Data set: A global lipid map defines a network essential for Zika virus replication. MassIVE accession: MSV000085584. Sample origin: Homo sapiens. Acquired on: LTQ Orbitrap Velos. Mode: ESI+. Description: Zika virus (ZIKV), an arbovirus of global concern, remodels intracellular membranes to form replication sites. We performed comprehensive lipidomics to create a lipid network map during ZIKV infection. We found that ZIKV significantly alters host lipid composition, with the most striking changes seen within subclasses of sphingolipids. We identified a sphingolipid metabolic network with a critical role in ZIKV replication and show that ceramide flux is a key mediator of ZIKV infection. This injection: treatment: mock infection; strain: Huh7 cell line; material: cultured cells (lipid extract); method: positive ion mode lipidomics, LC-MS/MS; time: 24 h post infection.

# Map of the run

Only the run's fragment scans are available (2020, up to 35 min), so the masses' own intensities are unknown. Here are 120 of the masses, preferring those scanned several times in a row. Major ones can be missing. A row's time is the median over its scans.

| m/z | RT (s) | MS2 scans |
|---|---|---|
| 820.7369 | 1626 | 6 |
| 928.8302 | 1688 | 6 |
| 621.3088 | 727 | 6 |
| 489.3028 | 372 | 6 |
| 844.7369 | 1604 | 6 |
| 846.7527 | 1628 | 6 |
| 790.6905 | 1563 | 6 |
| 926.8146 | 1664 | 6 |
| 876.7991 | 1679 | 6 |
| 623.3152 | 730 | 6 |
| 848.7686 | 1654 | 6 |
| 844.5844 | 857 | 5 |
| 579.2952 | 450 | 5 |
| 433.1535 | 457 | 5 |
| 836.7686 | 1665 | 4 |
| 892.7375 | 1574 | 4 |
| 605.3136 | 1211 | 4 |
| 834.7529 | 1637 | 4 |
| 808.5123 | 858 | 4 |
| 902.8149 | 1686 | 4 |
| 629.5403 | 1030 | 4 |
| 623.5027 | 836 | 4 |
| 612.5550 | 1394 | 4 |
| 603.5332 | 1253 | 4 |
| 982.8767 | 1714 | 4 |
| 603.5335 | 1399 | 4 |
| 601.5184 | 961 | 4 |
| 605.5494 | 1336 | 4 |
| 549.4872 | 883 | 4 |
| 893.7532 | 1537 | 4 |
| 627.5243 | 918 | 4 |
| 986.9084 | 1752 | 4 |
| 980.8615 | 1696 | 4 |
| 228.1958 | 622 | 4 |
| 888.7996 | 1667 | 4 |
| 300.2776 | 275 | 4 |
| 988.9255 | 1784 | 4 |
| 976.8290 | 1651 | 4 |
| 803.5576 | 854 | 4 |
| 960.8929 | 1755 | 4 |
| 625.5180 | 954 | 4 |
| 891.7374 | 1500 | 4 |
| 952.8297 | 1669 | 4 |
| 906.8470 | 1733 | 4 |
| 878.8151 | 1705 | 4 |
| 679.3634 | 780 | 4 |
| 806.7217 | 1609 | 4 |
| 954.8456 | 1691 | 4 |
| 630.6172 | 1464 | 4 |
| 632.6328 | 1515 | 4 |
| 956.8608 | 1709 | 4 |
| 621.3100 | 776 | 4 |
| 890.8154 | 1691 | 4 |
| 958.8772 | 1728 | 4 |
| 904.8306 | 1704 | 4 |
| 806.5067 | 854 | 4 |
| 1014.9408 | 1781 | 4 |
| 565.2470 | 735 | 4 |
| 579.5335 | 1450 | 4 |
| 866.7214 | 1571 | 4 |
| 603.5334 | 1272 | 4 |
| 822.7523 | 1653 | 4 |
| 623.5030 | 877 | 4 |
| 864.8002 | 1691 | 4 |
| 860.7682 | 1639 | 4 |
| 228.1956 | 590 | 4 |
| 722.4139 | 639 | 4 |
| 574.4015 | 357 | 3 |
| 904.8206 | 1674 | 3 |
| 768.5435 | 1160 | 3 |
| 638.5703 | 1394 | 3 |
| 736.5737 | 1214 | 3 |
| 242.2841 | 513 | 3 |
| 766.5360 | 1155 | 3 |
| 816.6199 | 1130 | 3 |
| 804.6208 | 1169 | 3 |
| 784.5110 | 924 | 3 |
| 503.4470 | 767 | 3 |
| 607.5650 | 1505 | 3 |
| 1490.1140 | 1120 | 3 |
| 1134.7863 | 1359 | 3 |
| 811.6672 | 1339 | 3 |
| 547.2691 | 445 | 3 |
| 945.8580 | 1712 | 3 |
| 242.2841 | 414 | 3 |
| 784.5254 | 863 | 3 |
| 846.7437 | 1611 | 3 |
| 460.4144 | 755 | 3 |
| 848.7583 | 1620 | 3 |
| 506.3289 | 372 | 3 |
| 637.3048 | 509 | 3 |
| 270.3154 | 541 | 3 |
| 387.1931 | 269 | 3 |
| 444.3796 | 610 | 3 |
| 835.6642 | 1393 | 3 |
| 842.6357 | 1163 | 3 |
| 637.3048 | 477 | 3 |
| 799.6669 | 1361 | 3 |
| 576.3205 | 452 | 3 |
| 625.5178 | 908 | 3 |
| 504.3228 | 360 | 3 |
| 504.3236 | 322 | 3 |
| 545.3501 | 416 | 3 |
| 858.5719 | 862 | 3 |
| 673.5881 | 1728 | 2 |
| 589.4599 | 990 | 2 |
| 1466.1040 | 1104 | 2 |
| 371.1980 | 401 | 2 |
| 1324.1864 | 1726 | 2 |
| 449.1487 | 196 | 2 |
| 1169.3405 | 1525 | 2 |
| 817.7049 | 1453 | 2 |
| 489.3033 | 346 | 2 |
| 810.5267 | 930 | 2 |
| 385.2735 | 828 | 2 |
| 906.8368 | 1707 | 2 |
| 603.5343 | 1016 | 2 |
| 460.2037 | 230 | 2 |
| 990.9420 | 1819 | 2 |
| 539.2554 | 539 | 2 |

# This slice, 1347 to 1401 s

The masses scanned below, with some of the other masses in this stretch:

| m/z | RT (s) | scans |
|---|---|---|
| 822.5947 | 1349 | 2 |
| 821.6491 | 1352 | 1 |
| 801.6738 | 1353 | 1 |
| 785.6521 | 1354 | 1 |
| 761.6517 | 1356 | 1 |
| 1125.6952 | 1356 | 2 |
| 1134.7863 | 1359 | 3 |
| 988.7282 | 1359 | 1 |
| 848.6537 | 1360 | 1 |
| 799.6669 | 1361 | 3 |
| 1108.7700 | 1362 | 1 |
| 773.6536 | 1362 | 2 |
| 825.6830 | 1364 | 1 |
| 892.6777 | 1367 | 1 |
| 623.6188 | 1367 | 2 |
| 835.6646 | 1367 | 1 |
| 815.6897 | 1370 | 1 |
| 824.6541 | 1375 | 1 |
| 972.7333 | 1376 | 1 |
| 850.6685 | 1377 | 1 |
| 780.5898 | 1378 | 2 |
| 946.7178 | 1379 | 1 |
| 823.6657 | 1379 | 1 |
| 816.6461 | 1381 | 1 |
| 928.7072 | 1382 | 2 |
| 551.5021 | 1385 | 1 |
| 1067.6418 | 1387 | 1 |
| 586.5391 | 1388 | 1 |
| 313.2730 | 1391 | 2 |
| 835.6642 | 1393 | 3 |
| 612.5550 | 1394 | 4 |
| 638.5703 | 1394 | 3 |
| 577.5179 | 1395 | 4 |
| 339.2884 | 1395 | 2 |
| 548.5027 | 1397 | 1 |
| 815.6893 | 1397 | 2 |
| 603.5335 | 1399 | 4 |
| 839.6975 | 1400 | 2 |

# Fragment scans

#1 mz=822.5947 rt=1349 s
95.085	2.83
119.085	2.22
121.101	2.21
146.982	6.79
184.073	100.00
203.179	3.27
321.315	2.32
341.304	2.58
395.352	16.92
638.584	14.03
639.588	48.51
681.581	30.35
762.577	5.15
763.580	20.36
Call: The ion is C47H85NO8P+. Estimated probability 0.94.
Peak formulas, by exact mass:
m/z 762.577 C45H81NO6P+ (loss of C2H4O2)
m/z 681.581 C45H77O4+
m/z 395.352 C25H47O3+
m/z 184.073 C5H15NO4P+

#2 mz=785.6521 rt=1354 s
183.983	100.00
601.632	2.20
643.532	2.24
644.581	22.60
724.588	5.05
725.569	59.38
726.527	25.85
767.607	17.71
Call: Tentative composition C45H90N2O6P+. Much of the strong signal is not assigned to this ion.

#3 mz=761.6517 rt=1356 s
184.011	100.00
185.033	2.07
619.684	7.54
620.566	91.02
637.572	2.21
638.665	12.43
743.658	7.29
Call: Tentative composition C43H90N2O6P+. This scan alone may not settle the call.

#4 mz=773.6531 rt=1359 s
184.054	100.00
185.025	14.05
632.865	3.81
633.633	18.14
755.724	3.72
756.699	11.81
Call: Tentative composition C44H90N2O6P+. This scan alone may not settle the call.

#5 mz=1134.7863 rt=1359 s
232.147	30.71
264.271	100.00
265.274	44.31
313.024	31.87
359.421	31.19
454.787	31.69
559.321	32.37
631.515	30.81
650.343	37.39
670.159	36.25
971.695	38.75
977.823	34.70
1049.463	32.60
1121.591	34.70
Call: Tentative composition C60H112NO18+.

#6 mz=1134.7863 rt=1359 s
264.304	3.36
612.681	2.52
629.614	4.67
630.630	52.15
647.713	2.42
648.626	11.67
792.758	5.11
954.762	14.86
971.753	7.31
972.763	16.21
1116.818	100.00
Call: Tentative composition C60H112NO18+. This scan alone may not settle the call.

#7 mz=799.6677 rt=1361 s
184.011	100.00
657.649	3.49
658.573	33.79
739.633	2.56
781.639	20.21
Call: The ion is C46H92N2O6P+. This scan alone may not settle the call.

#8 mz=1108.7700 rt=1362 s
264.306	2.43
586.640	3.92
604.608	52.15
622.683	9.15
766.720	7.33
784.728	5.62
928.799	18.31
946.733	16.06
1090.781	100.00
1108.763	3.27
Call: Tentative composition C58H110NO18+. This scan alone may not settle the call. Much of the strong signal is not assigned to this ion.

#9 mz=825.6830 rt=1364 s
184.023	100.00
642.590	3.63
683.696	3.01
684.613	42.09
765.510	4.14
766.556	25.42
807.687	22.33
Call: Tentative composition C48H94N2O6P+. This scan alone may not settle the call.

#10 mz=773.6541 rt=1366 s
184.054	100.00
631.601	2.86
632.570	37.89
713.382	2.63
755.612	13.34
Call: Tentative composition C44H90N2O6P+. This scan alone may not settle the call.

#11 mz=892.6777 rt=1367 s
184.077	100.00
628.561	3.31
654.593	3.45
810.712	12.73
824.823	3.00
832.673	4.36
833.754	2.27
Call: The ion is C52H95NO8P+.

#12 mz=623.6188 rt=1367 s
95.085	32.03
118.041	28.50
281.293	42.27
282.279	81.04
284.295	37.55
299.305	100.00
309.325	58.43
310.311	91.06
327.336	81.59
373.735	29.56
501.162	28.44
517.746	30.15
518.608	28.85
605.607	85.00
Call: Likely inorganic or metal-containing ion. This scan alone may not settle the call. Estimated probability 0.78.

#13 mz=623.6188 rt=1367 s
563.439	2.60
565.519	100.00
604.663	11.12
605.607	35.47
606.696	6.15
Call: Likely inorganic or metal-containing ion. This scan alone may not settle the call. Estimated probability 0.78.

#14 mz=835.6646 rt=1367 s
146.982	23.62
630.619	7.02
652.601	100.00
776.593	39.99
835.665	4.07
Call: Lipid SM 42:2;O2 (C47H93N2O6P, [M+Na]+); chains and positions are not fixed. Estimated probability 0.94.
Peak formulas, by exact mass:
m/z 835.665 C47H93N2NaO6P+ precursor
m/z 776.593 C44H84NNaO6P+ (loss of C3H9N)
m/z 630.619 C42H80NO2+
m/z 146.982 C2H5NaO4P+

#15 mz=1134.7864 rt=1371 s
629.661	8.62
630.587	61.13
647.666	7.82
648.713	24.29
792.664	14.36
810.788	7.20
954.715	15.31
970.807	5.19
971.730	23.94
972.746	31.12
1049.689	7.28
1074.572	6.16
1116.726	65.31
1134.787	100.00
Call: Tentative composition C60H112NO18+. This scan alone may not settle the call.

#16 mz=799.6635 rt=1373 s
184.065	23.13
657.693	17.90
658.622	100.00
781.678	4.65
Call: Tentative composition C46H92N2O6P+. This scan alone may not settle the call.

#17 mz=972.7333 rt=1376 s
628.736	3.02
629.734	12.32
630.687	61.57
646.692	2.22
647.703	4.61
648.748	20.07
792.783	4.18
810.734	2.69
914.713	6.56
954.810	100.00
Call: The ion is C54H102NO13+. This scan alone may not settle the call.

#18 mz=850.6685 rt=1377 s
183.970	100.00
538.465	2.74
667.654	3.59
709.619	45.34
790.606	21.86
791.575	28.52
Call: Tentative composition C50H93NO7P+. This scan alone may not settle the call.

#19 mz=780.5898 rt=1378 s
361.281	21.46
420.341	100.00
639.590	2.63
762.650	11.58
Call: Tentative composition C45H83NO7P+. This scan alone may not settle the call.

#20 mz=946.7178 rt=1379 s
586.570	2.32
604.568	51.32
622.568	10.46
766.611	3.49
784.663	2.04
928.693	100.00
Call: Tentative composition C52H100NO13+.

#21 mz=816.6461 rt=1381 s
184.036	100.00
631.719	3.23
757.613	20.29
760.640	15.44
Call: C46H91NO8P+; most likely C46H90NO8P as [M+H]+. No structure assigned. Estimated probability 0.72. Class: Glycerophospholipids.
Peak formulas, by exact mass:
m/z 184.036 C4H11NO5P+

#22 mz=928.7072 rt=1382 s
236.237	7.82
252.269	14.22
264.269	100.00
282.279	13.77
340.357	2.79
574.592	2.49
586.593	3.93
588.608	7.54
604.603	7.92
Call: Tentatively the lipid Hex2Cer 40:1;O2 (C52H99NO13, [M+H-H2O]+). Estimated probability 0.69.
Peak formulas, by exact mass:
m/z 604.603 C40H78NO2+
m/z 588.608 C40H78NO+
m/z 282.279 C18H36NO+
m/z 264.269 C18H34N+
m/z 252.269 C17H34N+
m/z 236.237 C16H30N+

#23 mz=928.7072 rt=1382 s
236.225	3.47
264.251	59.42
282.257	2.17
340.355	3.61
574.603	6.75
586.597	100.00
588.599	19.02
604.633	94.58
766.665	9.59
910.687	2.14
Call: The ion is C52H98NO12+. This scan alone may not settle the call.

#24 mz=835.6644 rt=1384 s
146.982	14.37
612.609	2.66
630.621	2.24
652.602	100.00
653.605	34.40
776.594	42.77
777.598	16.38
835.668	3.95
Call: Lipid SM 42:2;O2 (C47H93N2O6P, [M+Na]+); chains and positions are not fixed. Estimated probability 1.00.
Peak formulas, by exact mass:
m/z 835.668 C47H93N2NaO6P+ precursor
m/z 776.594 C44H84NNaO6P+ (loss of C3H9N)
m/z 146.982 C2H5NaO4P+

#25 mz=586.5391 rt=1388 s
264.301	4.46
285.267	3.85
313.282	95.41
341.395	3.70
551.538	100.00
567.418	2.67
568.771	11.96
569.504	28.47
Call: Tentative composition C35H72NO5+. Much of the strong signal is not assigned to this ion.

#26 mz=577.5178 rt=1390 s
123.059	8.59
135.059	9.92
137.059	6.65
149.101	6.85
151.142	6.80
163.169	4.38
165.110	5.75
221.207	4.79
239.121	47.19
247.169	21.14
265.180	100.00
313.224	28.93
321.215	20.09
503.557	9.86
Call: Tentative composition C37H69O4+. Estimated probability 0.53.
Peak formulas, by exact mass:
m/z 265.180 C16H25O3+
m/z 247.169 C16H23O2+
m/z 137.059 C8H9O2+

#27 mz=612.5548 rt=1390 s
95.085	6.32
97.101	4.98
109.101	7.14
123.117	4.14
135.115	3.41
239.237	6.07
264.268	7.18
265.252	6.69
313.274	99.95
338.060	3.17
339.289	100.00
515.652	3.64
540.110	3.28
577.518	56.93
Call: Level 3: DG 16:0_18:1 | C37H70O5 | [M+NH4]+.
Peak formulas, by exact mass:
m/z 577.518 C37H69O4+ (loss of H2O + NH3)
m/z 339.289 C21H39O3+
m/z 313.274 C19H37O3+
m/z 265.252 C18H33O+
m/z 264.268 C18H34N+
m/z 239.237 C16H31O+
m/z 123.117 C9H15+
m/z 109.101 C8H13+
m/z 97.101 C7H13+
m/z 95.085 C7H11+

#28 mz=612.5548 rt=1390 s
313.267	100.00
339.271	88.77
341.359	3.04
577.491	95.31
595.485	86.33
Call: The ion is C37H74NO5+. This scan alone may not settle the call. Much of the strong signal is not assigned to this ion.

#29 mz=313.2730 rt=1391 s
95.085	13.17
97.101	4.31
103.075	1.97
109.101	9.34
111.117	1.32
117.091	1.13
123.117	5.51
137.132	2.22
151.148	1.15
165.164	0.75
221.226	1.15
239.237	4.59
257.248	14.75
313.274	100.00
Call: The ion is C19H37O3+. Estimated probability 1.00.
Peak formulas, by exact mass:
m/z 313.274 C19H37O3+ precursor
m/z 257.248 C16H33O2+ (loss of C3H4O)
m/z 239.237 C16H31O+ (loss of C3H6O2)
m/z 221.226 C16H29+ (loss of C3H8O3)
m/z 165.164 C12H21+
m/z 151.148 C11H19+
m/z 137.132 C10H17+
m/z 123.117 C9H15+
m/z 117.091 C6H13O2+
m/z 111.117 C8H15+
m/z 109.101 C8H13+
m/z 103.075 C5H11O2+
m/z 97.101 C7H13+
m/z 95.085 C7H11+

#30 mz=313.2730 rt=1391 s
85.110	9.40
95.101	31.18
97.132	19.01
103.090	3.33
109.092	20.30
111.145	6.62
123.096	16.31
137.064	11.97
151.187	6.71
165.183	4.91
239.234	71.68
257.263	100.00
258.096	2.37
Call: The ion is C19H37O3+. This scan alone may not settle the call. Much of the strong signal is not assigned to this ion.

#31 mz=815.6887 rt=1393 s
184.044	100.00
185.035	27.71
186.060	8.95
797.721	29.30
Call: Tentatively the lipid SM 42:2;O2 (C47H93N2O6P, [M+H]+). What was isolated is the M+2 isotope of that ion. Estimated probability 0.63.

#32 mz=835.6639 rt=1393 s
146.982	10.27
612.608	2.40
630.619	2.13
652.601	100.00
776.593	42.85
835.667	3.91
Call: Lipid SM 42:2;O2 (C47H93N2O6P, [M+Na]+); chains and positions are not fixed. Estimated probability 0.95.
Peak formulas, by exact mass:
m/z 835.667 C47H93N2NaO6P+ precursor
m/z 776.593 C44H84NNaO6P+ (loss of C3H9N)
m/z 146.982 C2H5NaO4P+

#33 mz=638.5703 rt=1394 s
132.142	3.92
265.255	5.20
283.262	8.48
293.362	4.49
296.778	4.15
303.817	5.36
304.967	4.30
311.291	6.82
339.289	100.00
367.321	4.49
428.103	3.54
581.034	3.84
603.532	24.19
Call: Lipid: DG 18:1_18:1 (C39H72O5, [M+NH4]+).
Peak formulas, by exact mass:
m/z 603.532 C39H71O4+ (loss of H2O + NH3)
m/z 367.321 C23H43O3+
m/z 339.289 C21H39O3+

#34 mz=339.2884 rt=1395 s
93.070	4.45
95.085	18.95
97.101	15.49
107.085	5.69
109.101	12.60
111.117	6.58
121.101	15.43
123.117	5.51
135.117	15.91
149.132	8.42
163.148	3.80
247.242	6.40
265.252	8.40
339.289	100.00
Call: The ion is C21H39O3+. Estimated probability 1.00.
Peak formulas, by exact mass:
m/z 339.289 C21H39O3+ precursor
m/z 265.252 C18H33O+ (loss of C3H6O2)
m/z 247.242 C18H31+ (loss of C3H8O3)
m/z 163.148 C12H19+
m/z 149.132 C11H17+
m/z 135.117 C10H15+
m/z 123.117 C9H15+
m/z 121.101 C9H13+
m/z 111.117 C8H15+
m/z 109.101 C8H13+
m/z 107.085 C8H11+
m/z 97.101 C7H13+
m/z 95.085 C7H11+
m/z 93.070 C7H9+

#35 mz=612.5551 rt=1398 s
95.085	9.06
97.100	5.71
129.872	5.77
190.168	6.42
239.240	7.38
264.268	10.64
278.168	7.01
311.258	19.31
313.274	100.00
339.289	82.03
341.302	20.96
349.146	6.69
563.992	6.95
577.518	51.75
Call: Lipid: DG 16:0_18:1 (C37H70O5, [M+NH4]+).
Peak formulas, by exact mass:
m/z 577.518 C37H69O4+ (loss of H2O + NH3)
m/z 339.289 C21H39O3+
m/z 313.274 C19H37O3+
m/z 311.258 C19H35O3+
m/z 264.268 C18H34N+
m/z 97.100 C7H13+
m/z 95.085 C7H11+

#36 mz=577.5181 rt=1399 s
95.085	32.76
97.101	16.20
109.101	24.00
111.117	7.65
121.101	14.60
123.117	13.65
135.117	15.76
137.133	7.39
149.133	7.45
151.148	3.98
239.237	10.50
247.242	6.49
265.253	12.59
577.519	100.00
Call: The ion is C37H69O4+. Estimated probability 1.00.
Peak formulas, by exact mass:
m/z 577.519 C37H69O4+ precursor
m/z 265.253 C18H33O+
m/z 247.242 C18H31+
m/z 239.237 C16H31O+
m/z 151.148 C11H19+
m/z 149.133 C11H17+
m/z 137.133 C10H17+
m/z 135.117 C10H15+
m/z 123.117 C9H15+
m/z 121.101 C9H13+
m/z 111.117 C8H15+
m/z 109.101 C8H13+
m/z 97.101 C7H13+
m/z 95.085 C7H11+

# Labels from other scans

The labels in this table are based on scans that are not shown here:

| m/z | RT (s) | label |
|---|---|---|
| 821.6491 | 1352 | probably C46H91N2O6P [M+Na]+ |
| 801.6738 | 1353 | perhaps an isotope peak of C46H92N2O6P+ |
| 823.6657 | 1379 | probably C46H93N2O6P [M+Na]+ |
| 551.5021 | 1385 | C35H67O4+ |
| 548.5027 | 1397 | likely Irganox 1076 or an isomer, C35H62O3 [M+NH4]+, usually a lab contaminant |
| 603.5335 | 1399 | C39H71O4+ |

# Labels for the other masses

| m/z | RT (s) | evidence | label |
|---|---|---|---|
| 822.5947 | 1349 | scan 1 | C47H85NO8P+ |
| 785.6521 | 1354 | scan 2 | tentatively C45H90N2O6P+ (the spectrum may be mixed) |
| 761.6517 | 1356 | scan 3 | tentatively C43H90N2O6P+ |
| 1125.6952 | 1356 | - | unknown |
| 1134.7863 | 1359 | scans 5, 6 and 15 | tentatively C60H112NO18+ |
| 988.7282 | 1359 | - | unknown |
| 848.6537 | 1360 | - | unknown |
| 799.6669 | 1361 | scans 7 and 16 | probably C46H92N2O6P+ |
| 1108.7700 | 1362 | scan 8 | tentatively C58H110NO18+ (the spectrum may be mixed) |
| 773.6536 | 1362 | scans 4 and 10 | tentatively C44H90N2O6P+ |
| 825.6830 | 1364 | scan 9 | tentatively C48H94N2O6P+ |
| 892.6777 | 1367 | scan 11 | probably C52H95NO8P+ |
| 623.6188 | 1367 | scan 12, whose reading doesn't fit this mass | unknown |
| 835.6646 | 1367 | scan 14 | SM 42:2;O2, C47H93N2O6P [M+Na]+ |
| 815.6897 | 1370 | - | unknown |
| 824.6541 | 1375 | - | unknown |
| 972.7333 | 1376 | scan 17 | probably C54H102NO13+ |
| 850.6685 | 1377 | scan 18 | tentatively C50H93NO7P+ |
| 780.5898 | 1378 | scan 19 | tentatively C45H83NO7P+ |
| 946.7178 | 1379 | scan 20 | tentatively C52H100NO13+ |
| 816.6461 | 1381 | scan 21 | probably C46H90NO8P [M+H]+ |
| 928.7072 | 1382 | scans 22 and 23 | tentatively Hex2Cer 40:1;O2, C52H99NO13 [M+H-H2O]+ |
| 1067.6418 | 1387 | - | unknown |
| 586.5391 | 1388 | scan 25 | tentatively C35H72NO5+ (the spectrum may be mixed) |
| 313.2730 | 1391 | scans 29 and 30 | C19H37O3+ |
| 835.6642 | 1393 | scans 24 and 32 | SM 42:2;O2, C47H93N2O6P [M+Na]+ |
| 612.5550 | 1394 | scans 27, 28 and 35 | DG 16:0_18:1, C37H70O5 [M+NH4]+ |
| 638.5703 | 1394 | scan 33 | DG 18:1_18:1, C39H72O5 [M+NH4]+ |
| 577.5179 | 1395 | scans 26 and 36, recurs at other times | tentatively C37H69O4+ (perhaps background, or a peak's tail) |
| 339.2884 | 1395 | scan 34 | C21H39O3+ |
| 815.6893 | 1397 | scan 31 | perhaps an isotope peak of C47H94N2O6P+ |
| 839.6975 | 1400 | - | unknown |